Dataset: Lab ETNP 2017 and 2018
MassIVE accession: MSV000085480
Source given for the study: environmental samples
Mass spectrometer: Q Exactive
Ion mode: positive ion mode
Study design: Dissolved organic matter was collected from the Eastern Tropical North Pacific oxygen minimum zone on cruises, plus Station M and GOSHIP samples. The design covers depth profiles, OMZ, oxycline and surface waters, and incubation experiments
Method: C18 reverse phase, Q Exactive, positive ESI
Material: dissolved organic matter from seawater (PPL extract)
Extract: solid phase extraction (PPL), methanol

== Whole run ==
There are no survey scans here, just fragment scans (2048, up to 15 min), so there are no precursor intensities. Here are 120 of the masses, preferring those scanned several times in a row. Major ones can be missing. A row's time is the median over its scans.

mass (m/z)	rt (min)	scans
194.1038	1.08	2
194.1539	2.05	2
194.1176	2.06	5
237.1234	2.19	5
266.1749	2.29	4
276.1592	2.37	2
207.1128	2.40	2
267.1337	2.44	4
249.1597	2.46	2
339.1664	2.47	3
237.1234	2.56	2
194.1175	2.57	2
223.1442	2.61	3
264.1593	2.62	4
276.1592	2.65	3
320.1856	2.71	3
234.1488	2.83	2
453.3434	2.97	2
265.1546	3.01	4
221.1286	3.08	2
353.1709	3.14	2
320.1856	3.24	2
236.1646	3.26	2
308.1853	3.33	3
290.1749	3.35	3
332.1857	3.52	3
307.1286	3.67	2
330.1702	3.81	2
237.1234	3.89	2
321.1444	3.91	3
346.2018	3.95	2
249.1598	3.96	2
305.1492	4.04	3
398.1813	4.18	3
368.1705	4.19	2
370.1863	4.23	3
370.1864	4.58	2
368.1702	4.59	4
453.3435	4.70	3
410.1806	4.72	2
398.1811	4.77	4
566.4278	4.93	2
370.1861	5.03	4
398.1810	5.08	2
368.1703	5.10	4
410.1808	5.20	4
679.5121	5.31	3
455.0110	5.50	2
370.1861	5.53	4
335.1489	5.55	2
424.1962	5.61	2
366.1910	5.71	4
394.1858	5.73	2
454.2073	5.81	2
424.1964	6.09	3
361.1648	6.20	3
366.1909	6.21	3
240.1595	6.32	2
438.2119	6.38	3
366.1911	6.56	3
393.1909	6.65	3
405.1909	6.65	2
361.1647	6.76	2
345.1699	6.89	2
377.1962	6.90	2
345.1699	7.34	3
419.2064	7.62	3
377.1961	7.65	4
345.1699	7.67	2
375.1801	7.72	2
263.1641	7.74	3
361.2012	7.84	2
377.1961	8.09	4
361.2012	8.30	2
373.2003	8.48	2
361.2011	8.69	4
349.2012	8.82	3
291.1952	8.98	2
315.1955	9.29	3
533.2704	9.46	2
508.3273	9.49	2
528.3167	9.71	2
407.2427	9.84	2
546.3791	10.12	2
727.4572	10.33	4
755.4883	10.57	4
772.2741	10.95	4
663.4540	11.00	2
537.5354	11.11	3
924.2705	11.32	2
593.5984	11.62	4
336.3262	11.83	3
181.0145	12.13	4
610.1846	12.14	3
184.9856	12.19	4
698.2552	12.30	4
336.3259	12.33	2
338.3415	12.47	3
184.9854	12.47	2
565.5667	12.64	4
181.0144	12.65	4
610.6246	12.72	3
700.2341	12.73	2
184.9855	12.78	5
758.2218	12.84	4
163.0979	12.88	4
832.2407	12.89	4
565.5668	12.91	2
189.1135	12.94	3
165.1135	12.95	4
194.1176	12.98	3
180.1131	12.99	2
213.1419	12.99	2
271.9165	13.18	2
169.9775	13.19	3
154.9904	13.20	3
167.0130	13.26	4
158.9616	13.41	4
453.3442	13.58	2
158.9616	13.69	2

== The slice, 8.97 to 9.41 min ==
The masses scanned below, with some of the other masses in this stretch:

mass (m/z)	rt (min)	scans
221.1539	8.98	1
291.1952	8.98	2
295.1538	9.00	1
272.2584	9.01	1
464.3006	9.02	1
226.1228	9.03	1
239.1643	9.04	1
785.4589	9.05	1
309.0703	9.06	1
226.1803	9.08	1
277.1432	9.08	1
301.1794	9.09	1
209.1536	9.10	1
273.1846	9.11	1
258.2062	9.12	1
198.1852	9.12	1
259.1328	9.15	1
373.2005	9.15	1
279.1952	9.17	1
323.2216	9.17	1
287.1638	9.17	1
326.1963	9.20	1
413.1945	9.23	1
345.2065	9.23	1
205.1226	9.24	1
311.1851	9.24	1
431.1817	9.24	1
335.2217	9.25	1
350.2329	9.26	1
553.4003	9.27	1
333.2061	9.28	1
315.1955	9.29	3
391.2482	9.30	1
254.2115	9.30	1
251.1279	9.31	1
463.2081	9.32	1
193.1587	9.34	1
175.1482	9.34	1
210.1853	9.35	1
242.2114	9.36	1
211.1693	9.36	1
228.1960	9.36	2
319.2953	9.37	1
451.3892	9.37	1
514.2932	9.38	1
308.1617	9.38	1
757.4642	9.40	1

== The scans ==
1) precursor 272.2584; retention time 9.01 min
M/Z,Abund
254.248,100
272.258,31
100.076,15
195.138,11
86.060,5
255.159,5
C16H34NO2+; most likely C16H33NO2 as [M+H]+. No structure assigned.
Ranked candidates for C16H33NO2 [M+H]+: 0.11 CCCCCCCCCCCCN1CCOC(O)C1 (in silico) | 0.89 other
Annotated peaks: 86.060 = C4H8NO+ | 100.076 = C5H10NO+ | 254.248 = C16H32NO+ | 272.258 = C16H34NO2+ (precursor)

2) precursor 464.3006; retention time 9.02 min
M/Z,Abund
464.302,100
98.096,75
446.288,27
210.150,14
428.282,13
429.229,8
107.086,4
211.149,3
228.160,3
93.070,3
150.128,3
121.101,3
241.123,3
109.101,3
The ion is C26H42NO6+.
Annotated peaks: 98.096 = C6H12N+ | 107.086 = C8H11+ | 210.150 = C12H20NO2+ | 228.160 = C12H22NO3+ | 464.302 = C26H42NO6+ (precursor)

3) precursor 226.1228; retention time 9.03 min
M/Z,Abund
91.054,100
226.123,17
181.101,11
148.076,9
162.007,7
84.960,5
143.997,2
The ion is C15H16NO+.
Annotated peaks: 91.054 = C7H7+ | 148.076 = C9H10NO+ | 181.101 = C14H13+ | 226.123 = C15H16NO+ (precursor)

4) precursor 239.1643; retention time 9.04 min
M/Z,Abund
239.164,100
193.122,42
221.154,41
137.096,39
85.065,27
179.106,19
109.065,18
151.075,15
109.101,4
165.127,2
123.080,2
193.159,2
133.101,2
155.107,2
The ion is C14H23O3+.
Annotated peaks: 85.065 = C5H9O+ | 109.065 = C7H9O+ | 109.101 = C8H13+ | 123.080 = C8H11O+ | 133.101 = C10H13+ | 137.096 = C9H13O+ | 151.075 = C9H11O2+ | 165.127 = C11H17O+ | 179.106 = C11H15O2+ | 193.122 = C12H17O2+ | 193.159 = C13H21O+ | 221.154 = C14H21O2+ | 239.164 = C14H23O3+ (precursor)

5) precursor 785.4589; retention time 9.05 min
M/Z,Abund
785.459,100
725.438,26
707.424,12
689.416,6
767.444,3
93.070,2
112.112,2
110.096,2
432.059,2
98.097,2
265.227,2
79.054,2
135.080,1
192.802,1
Precursor loses C2H4O2 to 725.438. Fragments with one fitting formula: 135.080 C9H11O+, 112.112 C7H14N+, 110.096 C7H12N+, 98.097 C6H12N+, 79.054 C6H7+. No confident formula. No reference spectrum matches.

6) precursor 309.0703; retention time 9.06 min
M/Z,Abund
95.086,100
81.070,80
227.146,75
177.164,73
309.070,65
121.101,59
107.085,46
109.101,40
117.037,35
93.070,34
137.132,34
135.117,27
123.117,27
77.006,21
Fragments with one fitting formula: 107.085 C8H11+, 95.086 C7H11+, 93.070 C7H9+, 81.070 C6H9+. No confident formula. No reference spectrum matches.

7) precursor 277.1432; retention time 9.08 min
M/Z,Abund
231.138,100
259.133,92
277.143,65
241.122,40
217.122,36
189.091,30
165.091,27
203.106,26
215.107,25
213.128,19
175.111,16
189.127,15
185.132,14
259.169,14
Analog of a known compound (CC(C(=O)O)=C1CCC2(C)CCC(=O)C(C)C2C1=O); mass difference +12.0000, +C. Ion C16H21O4+, neutral C16H20O4. The formula is firmer than the structure.
Annotated peaks: 175.111 = C12H15O+ | 185.132 = C14H17+ | 189.091 = C12H13O2+ | 189.127 = C13H17O+ | 203.106 = C13H15O2+ | 213.128 = C15H17O+ | 217.122 = C14H17O2+ | 231.138 = C15H19O2+ | 241.122 = C16H17O2+ | 259.133 = C16H19O3+ | 277.143 = C16H21O4+ (precursor)

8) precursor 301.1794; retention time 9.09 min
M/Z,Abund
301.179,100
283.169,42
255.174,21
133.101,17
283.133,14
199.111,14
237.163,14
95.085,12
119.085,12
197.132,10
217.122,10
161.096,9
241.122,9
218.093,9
The ion is C19H25O3+.
Annotated peaks: 95.085 = C7H11+ | 119.085 = C9H11+ | 133.101 = C10H13+ | 161.096 = C11H13O+ | 197.132 = C15H17+ | 199.111 = C14H15O+ | 217.122 = C14H17O2+ | 218.093 = C13H14O3+• | 241.122 = C16H17O2+ | 255.174 = C18H23O+ | 283.169 = C19H23O2+ | 301.179 = C19H25O3+ (precursor)

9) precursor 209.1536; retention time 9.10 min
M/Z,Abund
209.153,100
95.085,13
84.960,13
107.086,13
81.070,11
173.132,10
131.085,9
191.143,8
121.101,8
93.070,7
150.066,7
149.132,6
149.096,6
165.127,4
The ion is C13H21O2+.
Annotated peaks: 81.070 = C6H9+ | 93.070 = C7H9+ | 95.085 = C7H11+ | 107.086 = C8H11+ | 121.101 = C9H13+ | 131.085 = C10H11+ | 149.096 = C10H13O+ | 149.132 = C11H17+ | 165.127 = C11H17O+ | 173.132 = C13H17+ | 191.143 = C13H19O+ | 209.153 = C13H21O2+ (precursor)

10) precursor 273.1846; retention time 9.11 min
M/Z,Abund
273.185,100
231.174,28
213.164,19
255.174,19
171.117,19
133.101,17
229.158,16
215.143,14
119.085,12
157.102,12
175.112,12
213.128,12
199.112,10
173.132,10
The ion is C18H25O2+.
Annotated peaks: 119.085 = C9H11+ | 133.101 = C10H13+ | 157.102 = C12H13+ | 171.117 = C13H15+ | 173.132 = C13H17+ | 175.112 = C12H15O+ | 199.112 = C14H15O+ | 213.128 = C15H17O+ | 213.164 = C16H21+ | 215.143 = C15H19O+ | 229.158 = C16H21O+ | 231.174 = C16H23O+ | 255.174 = C18H23O+ | 273.185 = C18H25O2+ (precursor)

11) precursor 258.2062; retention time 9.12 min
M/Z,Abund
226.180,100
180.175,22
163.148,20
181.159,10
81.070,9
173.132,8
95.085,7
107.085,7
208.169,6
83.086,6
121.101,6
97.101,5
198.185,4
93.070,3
The ion is C14H28NO3+.
Annotated peaks: 81.070 = C6H9+ | 83.086 = C6H11+ | 95.085 = C7H11+ | 97.101 = C7H13+ | 107.085 = C8H11+ | 121.101 = C9H13+ | 163.148 = C12H19+ | 173.132 = C13H17+ | 180.175 = C12H22N+ | 181.159 = C12H21O+ | 198.185 = C12H24NO+ | 208.169 = C13H22NO+ | 226.180 = C13H24NO2+

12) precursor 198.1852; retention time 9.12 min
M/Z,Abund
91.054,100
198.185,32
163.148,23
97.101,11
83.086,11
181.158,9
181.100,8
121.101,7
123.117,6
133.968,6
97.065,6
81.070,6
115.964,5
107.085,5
The ion is C12H24NO+.
Annotated peaks: 81.070 = C6H9+ | 83.086 = C6H11+ | 91.054 = C7H7+ | 97.065 = C6H9O+ | 97.101 = C7H13+ | 107.085 = C8H11+ | 121.101 = C9H13+ | 123.117 = C9H15+ | 163.148 = C12H19+ | 181.158 = C12H21O+ | 198.185 = C12H24NO+ (precursor)

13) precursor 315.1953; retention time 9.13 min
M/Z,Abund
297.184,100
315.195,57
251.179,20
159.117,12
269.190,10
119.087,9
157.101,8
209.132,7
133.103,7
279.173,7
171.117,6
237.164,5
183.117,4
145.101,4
The ion is C20H27O3+.
Annotated peaks: 145.101 = C11H13+ | 157.101 = C12H13+ | 159.117 = C12H15+ | 171.117 = C13H15+ | 183.117 = C14H15+ | 209.132 = C16H17+ | 237.164 = C18H21+ | 251.179 = C19H23+ | 269.190 = C19H25O+ | 297.184 = C20H25O2+ | 315.195 = C20H27O3+ (precursor)

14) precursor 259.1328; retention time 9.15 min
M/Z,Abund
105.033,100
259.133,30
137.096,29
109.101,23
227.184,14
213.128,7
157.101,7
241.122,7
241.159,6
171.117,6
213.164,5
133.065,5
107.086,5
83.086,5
The ion is C16H19O3+.
Annotated peaks: 83.086 = C6H11+ | 105.033 = C7H5O+ | 107.086 = C8H11+ | 109.101 = C8H13+ | 133.065 = C9H9O+ | 137.096 = C9H13O+ | 157.101 = C12H13+ | 171.117 = C13H15+ | 213.128 = C15H17O+ | 241.122 = C16H17O2+ | 259.133 = C16H19O3+ (precursor)

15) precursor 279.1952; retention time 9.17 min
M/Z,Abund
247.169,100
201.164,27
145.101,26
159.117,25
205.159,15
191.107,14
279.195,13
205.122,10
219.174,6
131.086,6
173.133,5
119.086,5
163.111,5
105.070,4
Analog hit: Methyl jasmonate | CCC=CCC1C(=O)CCC1CC(=O)OC | [M+H]+ | delta +54.0470 | +C4H6. Formula C17H26O3, [M+H]+. The scaffold is a hypothesis.
Annotated peaks: 105.070 = C8H9+ | 119.086 = C9H11+ | 131.086 = C10H11+ | 145.101 = C11H13+ | 159.117 = C12H15+ | 163.111 = C11H15O+ | 173.133 = C13H17+ | 191.107 = C12H15O2+ | 201.164 = C15H21+ | 205.122 = C13H17O2+ | 205.159 = C14H21O+ | 219.174 = C15H23O+ | 247.169 = C16H23O2+ | 279.195 = C17H27O3+ (precursor)

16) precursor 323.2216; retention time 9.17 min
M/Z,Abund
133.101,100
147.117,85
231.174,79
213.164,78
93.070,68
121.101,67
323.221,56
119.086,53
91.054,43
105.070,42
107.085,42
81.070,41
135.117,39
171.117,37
The ion is C19H31O4+.
Annotated peaks: 81.070 = C6H9+ | 91.054 = C7H7+ | 93.070 = C7H9+ | 105.070 = C8H9+ | 107.085 = C8H11+ | 119.086 = C9H11+ | 121.101 = C9H13+ | 133.101 = C10H13+ | 135.117 = C10H15+ | 147.117 = C11H15+ | 171.117 = C13H15+ | 213.164 = C16H21+ | 231.174 = C16H23O+ | 323.221 = C19H31O4+ (precursor)

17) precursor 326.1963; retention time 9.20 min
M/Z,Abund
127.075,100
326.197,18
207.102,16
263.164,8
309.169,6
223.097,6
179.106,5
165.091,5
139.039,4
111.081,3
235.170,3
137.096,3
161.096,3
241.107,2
The ion is C17H28NO5+.
Annotated peaks: 127.075 = C7H11O2+ | 139.039 = C7H7O3+ | 165.091 = C10H13O2+ | 179.106 = C11H15O2+ | 207.102 = C12H15O3+ | 223.097 = C12H15O4+ | 263.164 = C16H23O3+ | 309.169 = C17H25O5+ | 326.197 = C17H28NO5+ (precursor)

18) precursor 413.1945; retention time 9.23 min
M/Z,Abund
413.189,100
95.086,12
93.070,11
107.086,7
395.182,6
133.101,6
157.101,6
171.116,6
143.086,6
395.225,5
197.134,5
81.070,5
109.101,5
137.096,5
Fragments with one fitting formula: 171.116 C13H15+, 157.101 C12H13+, 143.086 C11H11+, 137.096 C9H13O+, 133.101 C10H13+, 109.101 C8H13+, 107.086 C8H11+, 95.086 C7H11+, 93.070 C7H9+, 81.070 C6H9+. No confident formula. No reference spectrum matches.

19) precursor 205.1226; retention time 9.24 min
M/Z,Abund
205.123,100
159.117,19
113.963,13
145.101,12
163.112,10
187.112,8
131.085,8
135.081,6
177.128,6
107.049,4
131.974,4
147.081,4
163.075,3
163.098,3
The ion is C13H17O2+.
Annotated peaks: 107.049 = C7H7O+ | 131.085 = C10H11+ | 135.081 = C9H11O+ | 145.101 = C11H13+ | 147.081 = C10H11O+ | 159.117 = C12H15+ | 163.075 = C10H11O2+ | 163.112 = C11H15O+ | 177.128 = C12H17O+ | 187.112 = C13H15O+ | 205.123 = C13H17O2+ (precursor)

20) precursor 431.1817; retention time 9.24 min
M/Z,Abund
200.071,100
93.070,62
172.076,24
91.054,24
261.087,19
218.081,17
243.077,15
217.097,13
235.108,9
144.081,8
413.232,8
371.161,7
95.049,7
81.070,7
Fragments with one fitting formula: 144.081 C10H10N+, 95.049 C6H7O+, 93.070 C7H9+, 91.054 C7H7+, 81.070 C6H9+. Often a marker: 91.054 (benzyl or tropylium); isomers are possible. Tentative formulas, best first: C22H27N2O7+ 0.46. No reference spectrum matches.

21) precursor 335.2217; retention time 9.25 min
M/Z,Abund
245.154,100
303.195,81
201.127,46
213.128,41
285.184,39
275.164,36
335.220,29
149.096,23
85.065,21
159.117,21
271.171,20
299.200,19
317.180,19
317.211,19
The ion is C20H31O4+.
Annotated peaks: 85.065 = C5H9O+ | 149.096 = C10H13O+ | 159.117 = C12H15+ | 201.127 = C14H17O+ | 245.154 = C16H21O2+ | 275.164 = C17H23O3+ | 285.184 = C19H25O2+ | 299.200 = C20H27O2+ | 303.195 = C19H27O3+ | 317.211 = C20H29O3+ | 335.220 = C20H31O4+ (precursor)

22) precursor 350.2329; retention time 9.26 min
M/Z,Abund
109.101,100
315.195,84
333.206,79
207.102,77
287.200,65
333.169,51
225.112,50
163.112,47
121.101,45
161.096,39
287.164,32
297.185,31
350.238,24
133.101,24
C20H32NO4+; most likely C20H28O4 as [M+NH4]+. No structure assigned.
Annotated peaks: 109.101 = C8H13+ | 121.101 = C9H13+ | 133.101 = C10H13+ | 161.096 = C11H13O+ | 163.112 = C11H15O+ | 207.102 = C12H15O3+ | 225.112 = C12H17O4+ | 287.164 = C18H23O3+ | 287.200 = C19H27O2+ | 297.185 = C20H25O2+ | 315.195 = C20H27O3+ | 333.206 = C20H29O4+

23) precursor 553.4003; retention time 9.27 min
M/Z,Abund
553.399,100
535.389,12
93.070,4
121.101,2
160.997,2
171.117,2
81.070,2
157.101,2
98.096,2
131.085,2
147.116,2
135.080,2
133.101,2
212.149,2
Ion formula probably C34H53N2O4+.
Annotated peaks: 81.070 = C6H9+ | 93.070 = C7H9+ | 98.096 = C6H12N+ | 121.101 = C9H13+ | 131.085 = C10H11+ | 133.101 = C10H13+ | 135.080 = C9H11O+ | 147.116 = C11H15+ | 157.101 = C12H13+ | 171.117 = C13H15+ | 535.389 = C34H51N2O3+ | 553.399 = C34H53N2O4+ (precursor)

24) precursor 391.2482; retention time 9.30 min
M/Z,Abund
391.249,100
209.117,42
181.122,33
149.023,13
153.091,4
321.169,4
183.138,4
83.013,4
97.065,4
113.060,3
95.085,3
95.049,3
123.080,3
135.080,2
C23H35O5+; most likely C23H34O5 as [M+H]+. No structure assigned.
Annotated peaks: 83.013 = C4H3O2+ | 95.049 = C6H7O+ | 95.085 = C7H11+ | 97.065 = C6H9O+ | 113.060 = C6H9O2+ | 123.080 = C8H11O+ | 135.080 = C9H11O+ | 149.023 = C8H5O3+ | 153.091 = C9H13O2+ | 181.122 = C11H17O2+ | 183.138 = C11H19O2+ | 209.117 = C12H17O3+ | 321.169 = C18H25O5+ | 391.249 = C23H35O5+ (precursor)

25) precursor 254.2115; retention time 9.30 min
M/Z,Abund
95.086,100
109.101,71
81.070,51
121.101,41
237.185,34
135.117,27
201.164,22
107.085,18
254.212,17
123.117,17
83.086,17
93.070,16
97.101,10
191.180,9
The ion is C15H28NO2+.
Annotated peaks: 81.070 = C6H9+ | 83.086 = C6H11+ | 93.070 = C7H9+ | 95.086 = C7H11+ | 97.101 = C7H13+ | 107.085 = C8H11+ | 109.101 = C8H13+ | 121.101 = C9H13+ | 123.117 = C9H15+ | 135.117 = C10H15+ | 191.180 = C14H23+ | 201.164 = C15H21+ | 237.185 = C15H25O2+ | 254.212 = C15H28NO2+ (precursor)

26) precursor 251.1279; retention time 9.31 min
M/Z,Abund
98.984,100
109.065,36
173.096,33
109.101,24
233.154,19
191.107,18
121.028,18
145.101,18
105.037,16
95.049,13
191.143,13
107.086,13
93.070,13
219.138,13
The ion is C14H19O4+.
Annotated peaks: 93.070 = C7H9+ | 95.049 = C6H7O+ | 107.086 = C8H11+ | 109.065 = C7H9O+ | 109.101 = C8H13+ | 121.028 = C7H5O2+ | 145.101 = C11H13+ | 173.096 = C12H13O+ | 191.107 = C12H15O2+

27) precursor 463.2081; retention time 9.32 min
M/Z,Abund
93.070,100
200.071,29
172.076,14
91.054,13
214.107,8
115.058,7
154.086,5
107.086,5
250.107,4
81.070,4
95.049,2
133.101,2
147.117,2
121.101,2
Fragments with one fitting formula: 154.086 C8H12NO2+, 107.086 C8H11+, 93.070 C7H9+, 91.054 C7H7+. Tentative formulas, best first: C23H31N2O8+ 0.33. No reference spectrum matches.

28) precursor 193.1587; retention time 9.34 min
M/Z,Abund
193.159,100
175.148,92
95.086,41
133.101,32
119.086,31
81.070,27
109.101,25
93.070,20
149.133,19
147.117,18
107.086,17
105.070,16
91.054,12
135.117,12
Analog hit: FA 14:1 | [M+H-H2O]+ | delta -16.0313 | -CH4. Ion formula C13H21O+. Treat the relationship as a lead only.
Annotated peaks: 81.070 = C6H9+ | 91.054 = C7H7+ | 93.070 = C7H9+ | 95.086 = C7H11+ | 105.070 = C8H9+ | 107.086 = C8H11+ | 109.101 = C8H13+ | 119.086 = C9H11+ | 133.101 = C10H13+ | 135.117 = C10H15+ | 147.117 = C11H15+ | 149.133 = C11H17+ | 175.148 = C13H19+ | 193.159 = C13H21O+ (precursor)

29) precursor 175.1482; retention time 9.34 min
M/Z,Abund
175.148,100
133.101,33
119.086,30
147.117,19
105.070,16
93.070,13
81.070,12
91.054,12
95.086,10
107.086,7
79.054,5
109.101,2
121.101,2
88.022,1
The ion is C13H19+.
Annotated peaks: 79.054 = C6H7+ | 81.070 = C6H9+ | 91.054 = C7H7+ | 93.070 = C7H9+ | 95.086 = C7H11+ | 105.070 = C8H9+ | 107.086 = C8H11+ | 109.101 = C8H13+ | 119.086 = C9H11+ | 121.101 = C9H13+ | 133.101 = C10H13+ | 147.117 = C11H15+ | 175.148 = C13H19+ (precursor)

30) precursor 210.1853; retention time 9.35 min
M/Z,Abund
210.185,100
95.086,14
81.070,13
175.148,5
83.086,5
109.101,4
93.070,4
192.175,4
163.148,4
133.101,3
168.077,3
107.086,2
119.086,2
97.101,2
The ion is C13H24NO+.
Annotated peaks: 81.070 = C6H9+ | 83.086 = C6H11+ | 93.070 = C7H9+ | 95.086 = C7H11+ | 97.101 = C7H13+ | 107.086 = C8H11+ | 109.101 = C8H13+ | 133.101 = C10H13+ | 163.148 = C12H19+ | 175.148 = C13H19+ | 192.175 = C13H22N+ | 210.185 = C13H24NO+ (precursor)

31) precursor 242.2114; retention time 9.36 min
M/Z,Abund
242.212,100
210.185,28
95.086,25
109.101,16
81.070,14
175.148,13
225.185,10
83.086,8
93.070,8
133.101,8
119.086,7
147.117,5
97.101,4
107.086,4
The ion is C14H28NO2+.
Annotated peaks: 81.070 = C6H9+ | 83.086 = C6H11+ | 93.070 = C7H9+ | 95.086 = C7H11+ | 97.101 = C7H13+ | 107.086 = C8H11+ | 109.101 = C8H13+ | 119.086 = C9H11+ | 133.101 = C10H13+ | 147.117 = C11H15+ | 175.148 = C13H19+ | 210.185 = C13H24NO+ | 225.185 = C14H25O2+ | 242.212 = C14H28NO2+ (precursor)

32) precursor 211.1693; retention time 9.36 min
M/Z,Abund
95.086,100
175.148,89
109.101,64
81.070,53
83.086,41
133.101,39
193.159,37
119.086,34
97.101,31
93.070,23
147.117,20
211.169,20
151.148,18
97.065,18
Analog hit: 3-hydroxylauric acid | CCCCCCCCCC(O)CC(=O)O | [M+H-H2O]+ | delta +12.0000 | +C. That gives C13H23O2+. The scaffold is a hypothesis.
Annotated peaks: 81.070 = C6H9+ | 83.086 = C6H11+ | 93.070 = C7H9+ | 95.086 = C7H11+ | 97.065 = C6H9O+ | 97.101 = C7H13+ | 109.101 = C8H13+ | 133.101 = C10H13+ | 147.117 = C11H15+ | 151.148 = C11H19+ | 175.148 = C13H19+ | 193.159 = C13H21O+ | 211.169 = C13H23O2+ (precursor)

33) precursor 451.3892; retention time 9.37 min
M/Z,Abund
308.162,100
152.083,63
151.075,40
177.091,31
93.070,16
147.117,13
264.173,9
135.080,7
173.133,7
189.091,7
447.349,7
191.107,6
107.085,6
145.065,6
Fragments with one fitting formula: 173.133 C13H17+, 151.075 C9H11O2+, 147.117 C11H15+, 135.080 C9H11O+, 107.085 C8H11+, 93.070 C7H9+. No confident formula. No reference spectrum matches.

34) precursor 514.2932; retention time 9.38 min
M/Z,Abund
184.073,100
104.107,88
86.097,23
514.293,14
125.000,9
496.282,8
Level 3: LPC 18:5 | C26H44NO7P | [M+H]+.
Annotated peaks: 86.097 = C5H12N+ | 104.107 = C5H14NO+ | 125.000 = C2H6O4P+ | 184.073 = C5H15NO4P+ | 496.282 = C26H43NO6P+ | 514.293 = C26H45NO7P+ (precursor)

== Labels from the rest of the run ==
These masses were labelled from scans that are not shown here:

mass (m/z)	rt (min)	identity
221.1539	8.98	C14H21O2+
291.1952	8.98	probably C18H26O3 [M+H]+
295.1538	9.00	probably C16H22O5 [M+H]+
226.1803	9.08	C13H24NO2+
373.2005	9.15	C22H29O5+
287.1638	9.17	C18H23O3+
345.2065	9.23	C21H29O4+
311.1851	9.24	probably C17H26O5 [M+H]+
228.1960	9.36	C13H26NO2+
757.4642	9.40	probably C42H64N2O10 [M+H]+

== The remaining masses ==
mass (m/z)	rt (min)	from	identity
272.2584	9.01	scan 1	probably C16H33NO2 [M+H]+
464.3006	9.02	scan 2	C26H42NO6+
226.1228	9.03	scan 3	C15H16NO+
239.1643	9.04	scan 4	C14H23O3+
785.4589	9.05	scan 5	unknown
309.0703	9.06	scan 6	unknown
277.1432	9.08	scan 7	C16H21O4+
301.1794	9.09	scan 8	C19H25O3+
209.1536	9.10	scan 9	C13H21O2+
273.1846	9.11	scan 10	C18H25O2+
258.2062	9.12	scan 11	C14H28NO3+
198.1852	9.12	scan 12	C12H24NO+
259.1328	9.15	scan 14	C16H19O3+
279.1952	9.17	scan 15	probably C17H26O3 [M+H]+
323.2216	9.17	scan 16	C19H31O4+
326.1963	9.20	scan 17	C17H28NO5+
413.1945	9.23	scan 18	unknown
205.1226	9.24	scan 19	C13H17O2+
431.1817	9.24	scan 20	unknown
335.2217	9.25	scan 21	C20H31O4+
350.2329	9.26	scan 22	probably C20H28O4 [M+NH4]+
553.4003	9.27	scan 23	tentatively C34H53N2O4+
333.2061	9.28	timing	probably [M+H]+ of the molecule that gives 350.2329 (C20H28O4)
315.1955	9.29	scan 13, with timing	probably [M+H-H2O]+ of the molecule that gives 350.2329 (C20H28O4)
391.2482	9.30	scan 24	probably C23H34O5 [M+H]+
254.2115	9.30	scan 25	C15H28NO2+
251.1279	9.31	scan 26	C14H19O4+
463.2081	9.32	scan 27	unknown
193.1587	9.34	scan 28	C13H21O+
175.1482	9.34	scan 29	C13H19+
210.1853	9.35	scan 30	C13H24NO+
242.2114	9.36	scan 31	C14H28NO2+
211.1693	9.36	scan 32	C13H23O2+
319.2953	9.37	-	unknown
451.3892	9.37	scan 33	unknown
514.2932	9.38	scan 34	LPC 18:5, C26H44NO7P [M+H]+
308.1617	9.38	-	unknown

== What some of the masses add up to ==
- At 9.26 min, 3 masses probably come from one molecule, C20H28O4: 350.2329 [M+NH4]+, 333.2061 [M+H]+ and 315.1955 [M+H-H2O]+.